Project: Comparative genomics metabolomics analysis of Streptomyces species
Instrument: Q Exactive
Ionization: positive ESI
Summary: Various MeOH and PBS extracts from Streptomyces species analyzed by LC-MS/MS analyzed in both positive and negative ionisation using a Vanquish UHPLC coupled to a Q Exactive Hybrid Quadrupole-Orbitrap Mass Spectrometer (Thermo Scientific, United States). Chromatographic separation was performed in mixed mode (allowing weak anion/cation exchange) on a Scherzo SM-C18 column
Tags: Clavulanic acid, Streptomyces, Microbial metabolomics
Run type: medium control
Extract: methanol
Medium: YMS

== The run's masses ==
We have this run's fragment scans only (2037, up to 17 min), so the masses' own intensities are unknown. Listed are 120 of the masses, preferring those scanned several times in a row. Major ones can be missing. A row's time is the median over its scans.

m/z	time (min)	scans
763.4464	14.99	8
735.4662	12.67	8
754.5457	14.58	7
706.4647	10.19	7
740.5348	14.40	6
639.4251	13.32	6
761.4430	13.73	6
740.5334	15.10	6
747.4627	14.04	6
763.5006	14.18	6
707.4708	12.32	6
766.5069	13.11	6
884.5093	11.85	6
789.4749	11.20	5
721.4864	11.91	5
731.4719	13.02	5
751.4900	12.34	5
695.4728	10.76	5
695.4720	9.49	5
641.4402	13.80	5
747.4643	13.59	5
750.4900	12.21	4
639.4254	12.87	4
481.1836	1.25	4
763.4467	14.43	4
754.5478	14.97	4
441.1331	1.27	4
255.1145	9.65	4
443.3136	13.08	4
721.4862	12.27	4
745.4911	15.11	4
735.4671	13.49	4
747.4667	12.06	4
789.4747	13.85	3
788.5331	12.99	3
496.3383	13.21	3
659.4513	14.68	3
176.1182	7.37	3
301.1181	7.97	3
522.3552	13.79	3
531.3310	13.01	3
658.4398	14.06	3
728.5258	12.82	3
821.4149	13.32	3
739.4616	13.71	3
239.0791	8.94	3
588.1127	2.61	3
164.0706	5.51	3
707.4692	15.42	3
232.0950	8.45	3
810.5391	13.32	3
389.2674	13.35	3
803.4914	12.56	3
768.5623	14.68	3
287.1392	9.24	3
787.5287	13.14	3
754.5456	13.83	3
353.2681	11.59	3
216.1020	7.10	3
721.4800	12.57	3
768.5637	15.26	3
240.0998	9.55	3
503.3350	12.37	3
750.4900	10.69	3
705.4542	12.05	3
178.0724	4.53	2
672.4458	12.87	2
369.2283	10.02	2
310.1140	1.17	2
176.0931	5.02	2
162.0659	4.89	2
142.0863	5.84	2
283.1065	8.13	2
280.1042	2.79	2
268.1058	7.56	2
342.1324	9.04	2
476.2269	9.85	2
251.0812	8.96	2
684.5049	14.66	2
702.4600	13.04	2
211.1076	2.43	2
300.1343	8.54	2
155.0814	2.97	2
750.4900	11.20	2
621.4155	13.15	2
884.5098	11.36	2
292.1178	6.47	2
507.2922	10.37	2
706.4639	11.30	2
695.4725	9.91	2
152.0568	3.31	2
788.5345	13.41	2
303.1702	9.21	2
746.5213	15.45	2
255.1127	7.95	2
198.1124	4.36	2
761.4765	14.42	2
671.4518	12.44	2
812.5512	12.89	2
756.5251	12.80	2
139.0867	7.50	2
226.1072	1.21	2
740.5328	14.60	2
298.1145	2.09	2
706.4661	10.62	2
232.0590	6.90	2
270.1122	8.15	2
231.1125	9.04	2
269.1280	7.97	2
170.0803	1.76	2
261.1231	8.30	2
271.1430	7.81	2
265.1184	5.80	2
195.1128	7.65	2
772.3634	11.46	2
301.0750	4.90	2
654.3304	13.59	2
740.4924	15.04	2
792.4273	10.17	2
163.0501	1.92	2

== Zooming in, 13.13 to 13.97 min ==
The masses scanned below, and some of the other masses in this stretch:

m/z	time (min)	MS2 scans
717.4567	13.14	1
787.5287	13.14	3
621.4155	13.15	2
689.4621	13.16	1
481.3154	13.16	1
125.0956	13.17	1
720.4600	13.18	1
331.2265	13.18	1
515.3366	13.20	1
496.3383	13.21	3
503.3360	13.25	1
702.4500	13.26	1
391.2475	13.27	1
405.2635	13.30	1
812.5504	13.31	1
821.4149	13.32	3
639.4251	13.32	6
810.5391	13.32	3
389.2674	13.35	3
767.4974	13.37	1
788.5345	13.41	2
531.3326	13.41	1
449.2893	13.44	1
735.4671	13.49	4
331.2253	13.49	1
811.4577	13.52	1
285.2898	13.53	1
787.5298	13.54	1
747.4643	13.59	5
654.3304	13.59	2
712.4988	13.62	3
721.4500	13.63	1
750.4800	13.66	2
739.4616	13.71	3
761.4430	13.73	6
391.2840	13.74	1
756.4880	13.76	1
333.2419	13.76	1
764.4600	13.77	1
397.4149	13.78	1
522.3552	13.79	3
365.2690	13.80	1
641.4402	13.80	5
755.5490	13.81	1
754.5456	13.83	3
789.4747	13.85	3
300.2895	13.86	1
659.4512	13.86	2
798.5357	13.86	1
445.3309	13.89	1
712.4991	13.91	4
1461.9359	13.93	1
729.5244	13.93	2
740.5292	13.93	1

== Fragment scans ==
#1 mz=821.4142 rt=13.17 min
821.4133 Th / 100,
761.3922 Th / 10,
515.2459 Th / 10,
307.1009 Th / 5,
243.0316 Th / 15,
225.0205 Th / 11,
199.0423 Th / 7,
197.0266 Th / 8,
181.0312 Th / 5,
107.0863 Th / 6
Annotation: No confident formula. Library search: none.

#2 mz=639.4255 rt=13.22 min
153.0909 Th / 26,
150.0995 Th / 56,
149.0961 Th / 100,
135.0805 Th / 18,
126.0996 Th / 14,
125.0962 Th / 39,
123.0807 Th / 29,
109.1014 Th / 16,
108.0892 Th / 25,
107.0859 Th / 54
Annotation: Best ion formula, uncertain: C39H59O7+. This ion alone may not settle the call. (p = 0.77).
Peaks: 153.0909 C9H13O2+; 149.0961 C10H13O+; 135.0805 C9H11O+; 125.0962 C8H13O+; 123.0807 C8H11O+; 109.1014 C8H13+; 107.0859 C8H11+

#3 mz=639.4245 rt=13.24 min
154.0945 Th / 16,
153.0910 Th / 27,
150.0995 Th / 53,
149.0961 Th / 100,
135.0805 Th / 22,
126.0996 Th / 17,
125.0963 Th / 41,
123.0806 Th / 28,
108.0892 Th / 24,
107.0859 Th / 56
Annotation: Best ion formula, uncertain: C39H59O7+. This ion alone may not settle the call. (p = 0.72).
Peaks: 153.0910 C9H13O2+; 149.0961 C10H13O+; 135.0805 C9H11O+; 125.0963 C8H13O+; 123.0806 C8H11O+; 107.0859 C8H11+

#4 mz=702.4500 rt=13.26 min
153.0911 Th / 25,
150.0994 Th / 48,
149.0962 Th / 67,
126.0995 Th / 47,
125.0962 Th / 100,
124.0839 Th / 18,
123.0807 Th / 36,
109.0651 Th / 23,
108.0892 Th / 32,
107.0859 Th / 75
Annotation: Low-mass fragments fit 149.0962 C10H13O+, 125.0962 C8H13O+, 123.0807 C8H11O+, 109.0651 C7H9O+, 107.0859 C8H11+. No confident formula. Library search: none.

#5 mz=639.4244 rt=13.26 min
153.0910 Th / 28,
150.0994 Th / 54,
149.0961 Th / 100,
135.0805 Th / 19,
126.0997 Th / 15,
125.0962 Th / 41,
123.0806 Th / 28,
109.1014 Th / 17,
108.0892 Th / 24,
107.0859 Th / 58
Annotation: Best ion formula, uncertain: C39H59O7+. This ion alone may not settle the call. (p = 0.71).
Peaks: 153.0910 C9H13O2+; 149.0961 C10H13O+; 135.0805 C9H11O+; 125.0962 C8H13O+; 123.0806 C8H11O+; 109.1014 C8H13+; 107.0859 C8H11+

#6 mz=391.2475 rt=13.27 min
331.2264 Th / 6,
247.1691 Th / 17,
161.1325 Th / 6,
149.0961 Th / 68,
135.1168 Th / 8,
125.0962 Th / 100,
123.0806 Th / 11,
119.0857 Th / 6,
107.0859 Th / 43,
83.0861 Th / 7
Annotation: Best ion formula, uncertain: C23H35O5+. (p = 0.79).
Peaks: 331.2264 C21H31O3+ loss of C2H4O2; 247.1691 C16H23O2+ loss of C7H12O3; 161.1325 C12H17+; 149.0961 C10H13O+; 135.1168 C10H15+; 125.0962 C8H13O+; 123.0806 C8H11O+; 119.0857 C9H11+; 107.0859 C8H11+; 83.0861 C6H11+

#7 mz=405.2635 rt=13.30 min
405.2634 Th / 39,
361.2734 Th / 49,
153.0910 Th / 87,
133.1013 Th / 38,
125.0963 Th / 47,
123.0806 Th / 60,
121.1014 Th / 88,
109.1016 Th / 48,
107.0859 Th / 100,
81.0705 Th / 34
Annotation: Composition C24H37O5+; not identified further. (p = 0.98).
Peaks: 405.2634 C24H37O5+ (precursor); 361.2734 C23H37O3+ loss of CO2; 153.0910 C9H13O2+; 133.1013 C10H13+; 125.0963 C8H13O+; 123.0806 C8H11O+; 121.1014 C9H13+; 109.1016 C8H13+; 107.0859 C8H11+; 81.0705 C6H9+

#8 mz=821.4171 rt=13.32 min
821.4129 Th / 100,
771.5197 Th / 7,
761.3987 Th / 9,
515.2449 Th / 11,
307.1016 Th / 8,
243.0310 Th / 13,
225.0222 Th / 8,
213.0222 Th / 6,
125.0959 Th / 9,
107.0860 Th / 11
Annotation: Neutral losses: C2H4O2 to 761.3987. Low-mass fragments fit 125.0959 C8H13O+, 107.0860 C8H11+. No confident formula. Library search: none.

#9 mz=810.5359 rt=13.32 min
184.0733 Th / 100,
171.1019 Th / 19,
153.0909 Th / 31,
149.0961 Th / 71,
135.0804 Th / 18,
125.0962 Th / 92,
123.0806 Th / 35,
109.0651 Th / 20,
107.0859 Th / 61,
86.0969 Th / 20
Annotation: Low-mass fragments fit 171.1019 C9H15O3+, 149.0961 C10H13O+, 135.0804 C9H11O+, 125.0962 C8H13O+, 123.0806 C8H11O+, 109.0651 C7H9O+, 107.0859 C8H11+, 86.0969 C5H12N+. No confident formula. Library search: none.

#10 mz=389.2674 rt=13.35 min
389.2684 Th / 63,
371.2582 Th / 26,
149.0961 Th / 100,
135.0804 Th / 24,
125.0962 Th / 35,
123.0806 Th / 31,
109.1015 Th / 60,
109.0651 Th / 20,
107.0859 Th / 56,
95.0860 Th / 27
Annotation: Best ion formula, uncertain: C24H37O4+. (p = 0.81).
Peaks: 389.2684 C24H37O4+ (precursor); 371.2582 C24H35O3+ loss of H2O; 149.0961 C10H13O+; 135.0804 C9H11O+; 125.0962 C8H13O+; 123.0806 C8H11O+; 109.1015 C8H13+; 109.0651 C7H9O+; 107.0859 C8H11+; 95.0860 C7H11+

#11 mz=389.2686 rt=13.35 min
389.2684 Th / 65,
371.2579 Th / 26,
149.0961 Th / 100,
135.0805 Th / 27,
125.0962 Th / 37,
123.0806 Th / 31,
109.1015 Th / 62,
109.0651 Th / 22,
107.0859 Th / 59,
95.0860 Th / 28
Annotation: Best ion formula, uncertain: C24H37O4+. (p = 0.81).
Peaks: 389.2684 C24H37O4+ (precursor); 371.2579 C24H35O3+ loss of H2O; 149.0961 C10H13O+; 135.0805 C9H11O+; 125.0962 C8H13O+; 123.0806 C8H11O+; 109.1015 C8H13+; 109.0651 C7H9O+; 107.0859 C8H11+; 95.0860 C7H11+

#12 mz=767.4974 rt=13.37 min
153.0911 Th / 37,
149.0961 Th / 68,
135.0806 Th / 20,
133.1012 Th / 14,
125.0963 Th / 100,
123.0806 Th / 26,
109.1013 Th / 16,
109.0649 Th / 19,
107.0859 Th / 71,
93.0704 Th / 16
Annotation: Low-mass fragments fit 149.0961 C10H13O+, 135.0806 C9H11O+, 133.1012 C10H13+, 125.0963 C8H13O+, 123.0806 C8H11O+, 109.1013 C8H13+, 109.0649 C7H9O+, 107.0859 C8H11+, 93.0704 C7H9+. No confident formula. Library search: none.

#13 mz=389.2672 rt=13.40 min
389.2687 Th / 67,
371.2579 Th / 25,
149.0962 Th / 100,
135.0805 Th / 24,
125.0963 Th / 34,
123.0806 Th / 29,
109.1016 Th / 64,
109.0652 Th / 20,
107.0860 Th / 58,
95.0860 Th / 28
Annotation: Best ion formula, uncertain: C24H37O4+. (p = 0.81).
Peaks: 389.2687 C24H37O4+ (precursor); 371.2579 C24H35O3+ loss of H2O; 149.0962 C10H13O+; 135.0805 C9H11O+; 125.0963 C8H13O+; 123.0806 C8H11O+; 109.1016 C8H13+; 109.0652 C7H9O+; 107.0860 C8H11+; 95.0860 C7H11+

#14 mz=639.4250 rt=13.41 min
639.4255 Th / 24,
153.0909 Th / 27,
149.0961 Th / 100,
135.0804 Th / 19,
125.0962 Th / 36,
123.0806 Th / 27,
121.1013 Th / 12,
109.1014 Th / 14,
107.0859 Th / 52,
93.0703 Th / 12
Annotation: Best ion formula, uncertain: C39H59O7+. This ion alone may not settle the call. (p = 0.74).
Peaks: 639.4255 C39H59O7+ (precursor); 153.0909 C9H13O2+; 149.0961 C10H13O+; 135.0804 C9H11O+; 125.0962 C8H13O+; 123.0806 C8H11O+; 121.1013 C9H13+; 109.1014 C8H13+; 107.0859 C8H11+; 93.0703 C7H9+

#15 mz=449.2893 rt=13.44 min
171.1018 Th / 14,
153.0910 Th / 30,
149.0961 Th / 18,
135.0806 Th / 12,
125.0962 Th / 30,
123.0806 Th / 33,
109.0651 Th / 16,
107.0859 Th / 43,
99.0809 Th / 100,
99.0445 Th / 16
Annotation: The ion is best explained as C26H41O6+.
Peaks: 171.1018 C9H15O3+; 153.0910 C9H13O2+; 149.0961 C10H13O+; 135.0806 C9H11O+; 125.0962 C8H13O+; 123.0806 C8H11O+; 109.0651 C7H9O+; 107.0859 C8H11+; 99.0809 C6H11O+; 99.0445 C5H7O2+

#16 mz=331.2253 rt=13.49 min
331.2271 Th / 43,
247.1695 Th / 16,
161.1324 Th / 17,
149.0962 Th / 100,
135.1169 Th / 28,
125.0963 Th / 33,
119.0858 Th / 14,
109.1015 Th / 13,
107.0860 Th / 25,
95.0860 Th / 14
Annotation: Best ion formula, uncertain: C21H31O3+. (p = 0.78).
Peaks: 331.2271 C21H31O3+ (precursor); 247.1695 C16H23O2+ loss of C5H8O; 161.1324 C12H17+ loss of C9H14O3; 149.0962 C10H13O+ loss of C11H18O2; 135.1169 C10H15+ loss of C11H16O3; 125.0963 C8H13O+; 119.0858 C9H11+; 109.1015 C8H13+; 107.0860 C8H11+; 95.0860 C7H11+

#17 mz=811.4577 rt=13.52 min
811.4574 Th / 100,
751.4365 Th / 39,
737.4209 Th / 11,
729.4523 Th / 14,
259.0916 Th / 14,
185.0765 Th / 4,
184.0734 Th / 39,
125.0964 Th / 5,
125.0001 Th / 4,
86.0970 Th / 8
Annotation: Neutral losses: C2H4O2 to 751.4365. Low-mass fragments fit 125.0964 C8H13O+, 86.0970 C5H12N+. No confident formula. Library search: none.

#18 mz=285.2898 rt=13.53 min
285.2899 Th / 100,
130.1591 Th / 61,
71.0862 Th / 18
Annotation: Ion C17H37N2O+, likely [M+H]+ of C17H36N2O; structure open. (p = 0.85). Likely class: Organic carbonic acids and derivatives.
Peaks: 285.2899 C17H37N2O+ (precursor); 130.1591 C8H20N+ loss of C9H17NO; 71.0862 C5H11+

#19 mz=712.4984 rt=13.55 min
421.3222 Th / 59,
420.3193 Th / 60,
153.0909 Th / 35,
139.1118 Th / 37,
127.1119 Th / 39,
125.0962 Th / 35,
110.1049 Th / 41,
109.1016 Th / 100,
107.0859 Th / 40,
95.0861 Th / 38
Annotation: Ion C39H70NO10+, likely [M+NH4]+ of C39H66O10; structure open. (p = 0.93).
Peaks: 153.0909 C9H13O2+; 139.1118 C9H15O+; 127.1119 C8H15O+; 125.0962 C8H13O+; 109.1016 C8H13+; 107.0859 C8H11+; 95.0861 C7H11+
Ranked candidates for C39H66O10 [M+NH4]+: COC1CC(CC2CCC(C)C(C(C)C(=O)O)O2)OC2(OC(C)(C3CCC(C)(C4OC(C5OC(O)C(C)CC5C)CC4C)O3)CC2C)C1C, p=8%; CC1CC(C)C(C)(O)OC1C1CC(C)C(C2(C)CCC(C3(C)CC(C)C4(OC(CC5CCC(C)C(C(C)C(=O)O)O5)CC(O)C4C)O3)O2)O1 (in silico), p=6%; CC1CC(C)C(O)(CO)OC1C1CC(C)C(C2(C)CCC(C3(C)CC(C)C4(OC(CC5CCC(C)C(C(C)C(=O)O)O5)CCC4C)O3)O2)O1, p=4%; something else, p=82%

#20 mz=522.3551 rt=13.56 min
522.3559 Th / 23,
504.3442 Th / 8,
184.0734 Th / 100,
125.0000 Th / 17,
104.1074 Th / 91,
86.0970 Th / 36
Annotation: Fragments are those of a lysophosphatidylcholine. Mass fits LPC 18:1, C26H52NO7P, as [M+H]+.
Peaks: 522.3559 C26H53NO7P+ (precursor); 504.3442 C26H51NO6P+ loss of H2O; 184.0734 C5H15NO4P+; 125.0000 C2H6O4P+; 104.1074 C5H14NO+; 86.0970 C5H12N+

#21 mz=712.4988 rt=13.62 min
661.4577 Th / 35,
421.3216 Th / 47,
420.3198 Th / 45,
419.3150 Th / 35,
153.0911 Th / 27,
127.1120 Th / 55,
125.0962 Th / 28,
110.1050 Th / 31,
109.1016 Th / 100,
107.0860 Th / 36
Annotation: Composition C39H70NO10+; not identified further. (p = 0.97).
Peaks: 661.4577 C38H63NO8+•; 419.3150 C26H43O4+; 153.0911 C9H13O2+; 127.1120 C8H15O+; 125.0962 C8H13O+; 109.1016 C8H13+; 107.0860 C8H11+

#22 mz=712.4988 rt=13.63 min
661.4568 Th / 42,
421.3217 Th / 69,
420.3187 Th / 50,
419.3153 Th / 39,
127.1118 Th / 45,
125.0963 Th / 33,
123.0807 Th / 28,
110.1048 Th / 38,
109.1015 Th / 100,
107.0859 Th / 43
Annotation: Composition C39H70NO10+; not identified further. (p = 0.97).
Peaks: 661.4568 C38H63NO8+•; 419.3153 C26H43O4+; 127.1118 C8H15O+; 125.0963 C8H13O+; 123.0807 C8H11O+; 109.1015 C8H13+; 107.0859 C8H11+

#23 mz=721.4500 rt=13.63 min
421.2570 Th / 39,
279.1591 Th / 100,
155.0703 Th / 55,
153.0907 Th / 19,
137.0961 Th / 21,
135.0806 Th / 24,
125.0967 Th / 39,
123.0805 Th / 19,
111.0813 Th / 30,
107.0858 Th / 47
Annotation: Best ion formula, uncertain: C40H65O11+. (p = 0.68).
Peaks: 279.1591 C16H23O4+; 155.0703 C8H11O3+; 153.0907 C9H13O2+; 137.0961 C9H13O+; 135.0806 C9H11O+; 125.0967 C8H13O+; 123.0805 C8H11O+; 111.0813 C7H11O+; 107.0858 C8H11+

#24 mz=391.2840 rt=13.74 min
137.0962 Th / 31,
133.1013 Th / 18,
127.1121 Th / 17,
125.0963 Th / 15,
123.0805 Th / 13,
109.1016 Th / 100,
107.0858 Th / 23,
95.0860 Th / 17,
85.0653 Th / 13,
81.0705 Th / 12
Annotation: Composition C24H39O4+; not identified further. (p = 0.99).
Peaks: 137.0962 C9H13O+; 133.1013 C10H13+; 127.1121 C8H15O+; 125.0963 C8H13O+; 123.0805 C8H11O+; 109.1016 C8H13+; 107.0858 C8H11+; 95.0860 C7H11+; 85.0653 C5H9O+; 81.0705 C6H9+

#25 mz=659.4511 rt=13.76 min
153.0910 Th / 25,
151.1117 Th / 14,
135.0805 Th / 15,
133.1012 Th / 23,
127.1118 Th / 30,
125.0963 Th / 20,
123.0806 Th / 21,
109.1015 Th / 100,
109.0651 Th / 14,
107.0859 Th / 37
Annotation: Best ion formula, uncertain: C39H63O8+. (p = 0.81).
Peaks: 153.0910 C9H13O2+; 151.1117 C10H15O+; 135.0805 C9H11O+; 133.1012 C10H13+; 127.1118 C8H15O+; 125.0963 C8H13O+; 123.0806 C8H11O+; 109.1015 C8H13+; 109.0651 C7H9O+; 107.0859 C8H11+

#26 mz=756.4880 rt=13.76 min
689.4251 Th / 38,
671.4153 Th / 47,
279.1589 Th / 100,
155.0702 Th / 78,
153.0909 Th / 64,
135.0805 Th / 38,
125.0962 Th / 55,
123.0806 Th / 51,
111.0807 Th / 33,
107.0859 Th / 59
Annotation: Ion C40H70NO12+, likely [M+NH4]+ of C40H66O12; structure open. (p = 0.90).
Peaks: 689.4251 C39H61O10+; 671.4153 C39H59O9+; 279.1589 C16H23O4+; 155.0702 C8H11O3+; 153.0909 C9H13O2+; 135.0805 C9H11O+; 125.0962 C8H13O+; 123.0806 C8H11O+; 111.0807 C7H11O+; 107.0859 C8H11+

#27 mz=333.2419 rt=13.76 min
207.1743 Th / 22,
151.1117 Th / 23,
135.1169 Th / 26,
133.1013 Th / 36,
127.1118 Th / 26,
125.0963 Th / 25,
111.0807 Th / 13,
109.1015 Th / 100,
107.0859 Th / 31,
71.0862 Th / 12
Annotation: Composition C21H33O3+; not identified further. (p = 1.00).
Peaks: 207.1743 C14H23O+ loss of C7H10O2; 151.1117 C10H15O+ loss of C11H18O2; 135.1169 C10H15+ loss of C11H18O3; 133.1013 C10H13+; 127.1118 C8H15O+; 125.0963 C8H13O+; 111.0807 C7H11O+; 109.1015 C8H13+; 107.0859 C8H11+; 71.0862 C5H11+

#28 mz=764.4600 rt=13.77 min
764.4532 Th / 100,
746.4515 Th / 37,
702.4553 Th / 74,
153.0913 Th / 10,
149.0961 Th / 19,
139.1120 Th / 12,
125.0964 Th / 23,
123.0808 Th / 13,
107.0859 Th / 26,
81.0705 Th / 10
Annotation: Neutral losses: H2O to 746.4515. Low-mass fragments fit 153.0913 C9H13O2+, 149.0961 C10H13O+, 139.1120 C9H15O+, 125.0964 C8H13O+, 123.0808 C8H11O+, 107.0859 C8H11+, 81.0705 C6H9+. No confident formula. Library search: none.

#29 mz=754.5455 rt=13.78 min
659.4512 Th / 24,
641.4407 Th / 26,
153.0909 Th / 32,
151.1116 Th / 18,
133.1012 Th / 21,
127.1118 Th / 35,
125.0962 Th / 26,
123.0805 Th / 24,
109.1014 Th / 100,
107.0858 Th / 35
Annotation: Best ion formula, uncertain: C42H76NO10+. (p = 0.59).
Peaks: 659.4512 C39H63O8+; 641.4407 C39H61O7+; 153.0909 C9H13O2+; 151.1116 C10H15O+; 133.1012 C10H13+; 127.1118 C8H15O+; 125.0962 C8H13O+; 123.0805 C8H11O+; 109.1014 C8H13+; 107.0858 C8H11+

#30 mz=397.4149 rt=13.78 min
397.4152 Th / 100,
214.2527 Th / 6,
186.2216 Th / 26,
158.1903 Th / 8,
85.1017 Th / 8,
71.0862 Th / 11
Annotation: Ion C25H53N2O+, likely [M+H]+ of C25H52N2O; structure open. (p = 0.97).
Peaks: 397.4152 C25H53N2O+ (precursor); 214.2527 C14H32N+ loss of C11H21NO; 186.2216 C12H28N+; 158.1903 C10H24N+; 85.1017 C6H13+; 71.0862 C5H11+
Ranked candidates for C25H52N2O [M+H]+: 1,3-didodecylurea, CCCCCCCCCCCCNC(=O)NCCCCCCCCCCCC, p=49%; something else, p=51%

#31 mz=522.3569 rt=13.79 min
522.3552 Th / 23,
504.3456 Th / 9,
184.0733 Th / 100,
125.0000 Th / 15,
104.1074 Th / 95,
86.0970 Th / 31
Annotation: LPC 18:1, C26H52NO7P, [M+H]+; lysophosphatidylcholine by its class-specific fragments.
Peaks: 522.3552 C26H53NO7P+ (precursor); 504.3456 C26H51NO6P+ loss of H2O; 184.0733 C5H15NO4P+; 125.0000 C2H6O4P+; 104.1074 C5H14NO+; 86.0970 C5H12N+

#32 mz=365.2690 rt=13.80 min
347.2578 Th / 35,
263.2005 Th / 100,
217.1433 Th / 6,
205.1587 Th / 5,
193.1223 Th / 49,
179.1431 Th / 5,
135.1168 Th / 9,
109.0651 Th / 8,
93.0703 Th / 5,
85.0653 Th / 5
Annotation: Composition C22H37O4+; not identified further. (p = 0.97).
Peaks: 347.2578 C22H35O3+ loss of H2O; 263.2005 C17H27O2+ loss of C5H10O2; 217.1433 C11H21O4+ loss of C11H16; 205.1587 C14H21O+ loss of C8H16O3; 193.1223 C12H17O2+ loss of C10H20O2; 179.1431 C12H19O+ loss of C10H18O3; 135.1168 C10H15+; 109.0651 C7H9O+; 93.0703 C7H9+; 85.0653 C5H9O+

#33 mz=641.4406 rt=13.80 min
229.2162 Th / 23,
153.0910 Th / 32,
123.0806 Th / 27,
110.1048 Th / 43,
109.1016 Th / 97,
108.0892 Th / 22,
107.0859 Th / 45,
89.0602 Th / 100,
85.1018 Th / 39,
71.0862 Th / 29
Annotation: Best ion formula, uncertain: C39H61O7+. This ion alone may not settle the call. (p = 0.77).
Peaks: 229.2162 C14H29O2+; 153.0910 C9H13O2+; 123.0806 C8H11O+; 109.1016 C8H13+; 107.0859 C8H11+; 85.1018 C6H13+; 71.0862 C5H11+

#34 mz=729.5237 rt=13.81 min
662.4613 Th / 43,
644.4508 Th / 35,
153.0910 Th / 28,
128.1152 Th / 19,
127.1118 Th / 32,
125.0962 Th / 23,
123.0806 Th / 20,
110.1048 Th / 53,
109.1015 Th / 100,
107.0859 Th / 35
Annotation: Low-mass fragments fit 127.1118 C8H15O+, 125.0962 C8H13O+, 123.0806 C8H11O+, 109.1015 C8H13+, 107.0859 C8H11+. No confident formula. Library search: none.

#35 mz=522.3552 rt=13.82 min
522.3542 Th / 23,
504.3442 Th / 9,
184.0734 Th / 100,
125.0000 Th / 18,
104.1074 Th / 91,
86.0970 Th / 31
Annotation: Fragments are those of a lysophosphatidylcholine. Mass fits LPC 18:1, C26H52NO7P, as [M+H]+.
Peaks: 522.3542 C26H53NO7P+ (precursor); 504.3442 C26H51NO6P+ loss of H2O; 184.0734 C5H15NO4P+; 125.0000 C2H6O4P+; 104.1074 C5H14NO+; 86.0970 C5H12N+

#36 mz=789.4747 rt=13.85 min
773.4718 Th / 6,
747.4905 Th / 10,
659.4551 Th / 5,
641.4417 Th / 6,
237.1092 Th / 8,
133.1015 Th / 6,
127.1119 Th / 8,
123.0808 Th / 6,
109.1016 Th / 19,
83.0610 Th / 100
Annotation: Best ion formula, uncertain: C44H69O12+. A better scan would help confirm this. Some main peaks are unassigned, so the spectrum may be mixed.

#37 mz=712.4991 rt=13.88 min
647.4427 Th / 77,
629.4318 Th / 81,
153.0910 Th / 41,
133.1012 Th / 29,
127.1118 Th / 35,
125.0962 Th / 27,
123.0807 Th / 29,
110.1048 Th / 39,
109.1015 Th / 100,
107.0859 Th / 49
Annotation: Composition C39H70NO10+; not identified further. (p = 0.97).
Peaks: 629.4318 C37H59NO7+•; 153.0910 C9H13O2+; 133.1012 C10H13+; 127.1118 C8H15O+; 125.0962 C8H13O+; 123.0807 C8H11O+; 109.1015 C8H13+; 107.0859 C8H11+

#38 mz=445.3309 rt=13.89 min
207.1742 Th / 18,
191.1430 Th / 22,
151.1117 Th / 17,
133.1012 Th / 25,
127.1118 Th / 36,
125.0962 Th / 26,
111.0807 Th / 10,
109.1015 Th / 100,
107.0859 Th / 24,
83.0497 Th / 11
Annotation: Composition C28H45O4+; not identified further. (p = 0.98).
Peaks: 207.1742 C14H23O+; 191.1430 C13H19O+; 151.1117 C10H15O+; 133.1012 C10H13+; 127.1118 C8H15O+; 125.0962 C8H13O+; 111.0807 C7H11O+; 109.1015 C8H13+; 107.0859 C8H11+; 83.0497 C5H7O+

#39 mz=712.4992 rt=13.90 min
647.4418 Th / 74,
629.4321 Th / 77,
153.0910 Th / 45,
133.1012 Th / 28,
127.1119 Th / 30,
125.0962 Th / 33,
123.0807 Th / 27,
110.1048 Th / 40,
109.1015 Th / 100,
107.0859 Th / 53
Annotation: Composition C39H70NO10+; not identified further. (p = 0.97).
Peaks: 647.4418 C37H61NO8+•; 153.0910 C9H13O2+; 133.1012 C10H13+; 127.1119 C8H15O+; 125.0962 C8H13O+; 123.0807 C8H11O+; 109.1015 C8H13+; 107.0859 C8H11+

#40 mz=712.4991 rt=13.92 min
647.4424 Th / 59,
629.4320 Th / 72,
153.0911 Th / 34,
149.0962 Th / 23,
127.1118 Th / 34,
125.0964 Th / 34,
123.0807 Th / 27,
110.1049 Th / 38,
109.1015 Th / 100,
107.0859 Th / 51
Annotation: Composition C39H70NO10+; not identified further. (p = 0.97).
Peaks: 647.4424 C37H61NO8+•; 153.0911 C9H13O2+; 149.0962 C10H13O+; 127.1118 C8H15O+; 125.0964 C8H13O+; 123.0807 C8H11O+; 109.1015 C8H13+; 107.0859 C8H11+

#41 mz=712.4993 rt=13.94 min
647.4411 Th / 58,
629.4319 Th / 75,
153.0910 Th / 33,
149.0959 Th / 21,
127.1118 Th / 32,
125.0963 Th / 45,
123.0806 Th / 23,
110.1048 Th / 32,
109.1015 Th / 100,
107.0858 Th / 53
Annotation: Composition C39H70NO10+; not identified further. (p = 0.97).
Peaks: 647.4411 C37H61NO8+•; 153.0910 C9H13O2+; 149.0959 C10H13O+; 127.1118 C8H15O+; 125.0963 C8H13O+; 123.0806 C8H11O+; 109.1015 C8H13+; 107.0858 C8H11+

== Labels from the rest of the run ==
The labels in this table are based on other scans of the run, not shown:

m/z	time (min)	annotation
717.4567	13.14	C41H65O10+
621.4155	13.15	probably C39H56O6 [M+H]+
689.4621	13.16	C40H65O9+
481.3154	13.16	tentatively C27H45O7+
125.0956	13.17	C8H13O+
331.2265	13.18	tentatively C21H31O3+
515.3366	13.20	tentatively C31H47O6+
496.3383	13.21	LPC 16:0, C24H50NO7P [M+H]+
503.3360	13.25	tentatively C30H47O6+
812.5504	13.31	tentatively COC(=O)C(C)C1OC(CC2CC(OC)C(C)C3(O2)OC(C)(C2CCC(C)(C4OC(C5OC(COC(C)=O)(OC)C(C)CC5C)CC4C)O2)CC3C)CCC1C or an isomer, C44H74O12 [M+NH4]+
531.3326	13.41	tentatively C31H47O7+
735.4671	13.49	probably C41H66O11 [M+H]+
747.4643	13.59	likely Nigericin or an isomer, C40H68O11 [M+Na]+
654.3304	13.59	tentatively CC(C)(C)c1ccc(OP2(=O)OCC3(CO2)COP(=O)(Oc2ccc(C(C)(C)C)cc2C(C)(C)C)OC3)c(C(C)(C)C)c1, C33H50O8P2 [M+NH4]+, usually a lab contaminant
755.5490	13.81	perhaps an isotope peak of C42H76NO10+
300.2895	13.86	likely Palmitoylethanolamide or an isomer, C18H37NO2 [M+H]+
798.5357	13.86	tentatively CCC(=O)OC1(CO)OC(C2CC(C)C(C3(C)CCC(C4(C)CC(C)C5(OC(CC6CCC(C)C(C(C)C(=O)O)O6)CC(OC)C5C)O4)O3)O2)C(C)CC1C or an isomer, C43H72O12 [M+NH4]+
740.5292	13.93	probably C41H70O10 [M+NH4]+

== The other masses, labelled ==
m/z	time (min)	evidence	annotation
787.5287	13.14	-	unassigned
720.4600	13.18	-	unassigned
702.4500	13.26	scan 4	unassigned
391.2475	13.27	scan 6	tentatively C23H35O5+
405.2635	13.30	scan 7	C24H37O5+
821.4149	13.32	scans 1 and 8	unassigned
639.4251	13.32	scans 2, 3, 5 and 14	tentatively C39H59O7+
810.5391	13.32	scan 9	unassigned
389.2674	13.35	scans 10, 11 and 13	tentatively C24H37O4+
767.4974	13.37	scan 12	unassigned
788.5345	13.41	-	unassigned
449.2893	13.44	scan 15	C26H41O6+
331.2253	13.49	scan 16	tentatively C21H31O3+
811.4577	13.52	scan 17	unassigned
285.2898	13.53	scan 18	probably C17H36N2O [M+H]+
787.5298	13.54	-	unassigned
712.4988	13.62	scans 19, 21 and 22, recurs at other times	probably C39H66O10 [M+NH4]+ (perhaps background, or a peak's tail)
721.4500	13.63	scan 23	tentatively C40H65O11+
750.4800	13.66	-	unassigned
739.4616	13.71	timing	probably [M+H]+ of the molecule that gives 756.4880 (C40H66O12)
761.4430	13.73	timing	probably [M+Na]+ of the molecule that gives 756.4880 (C40H66O12)
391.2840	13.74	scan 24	C24H39O4+
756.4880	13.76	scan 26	probably C40H66O12 [M+NH4]+
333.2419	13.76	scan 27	C21H33O3+
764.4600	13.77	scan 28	unassigned
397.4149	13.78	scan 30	probably C25H52N2O [M+H]+
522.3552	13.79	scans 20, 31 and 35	LPC 18:1, C26H52NO7P [M+H]+
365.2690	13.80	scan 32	C22H37O4+
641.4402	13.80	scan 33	tentatively C39H61O7+
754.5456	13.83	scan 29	tentatively C42H76NO10+
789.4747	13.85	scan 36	tentatively C44H69O12+ (the spectrum may be mixed)
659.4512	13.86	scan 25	tentatively C39H63O8+
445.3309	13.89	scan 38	C28H45O4+
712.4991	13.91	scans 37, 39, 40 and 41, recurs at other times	C39H70NO10+ (perhaps background, or a peak's tail)
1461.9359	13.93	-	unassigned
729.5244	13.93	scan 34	unassigned

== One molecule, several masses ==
- At 13.76 min, 3 masses probably come from one molecule, C40H66O12: 756.4880 [M+NH4]+, 739.4616 [M+H]+ and 761.4430 [M+Na]+.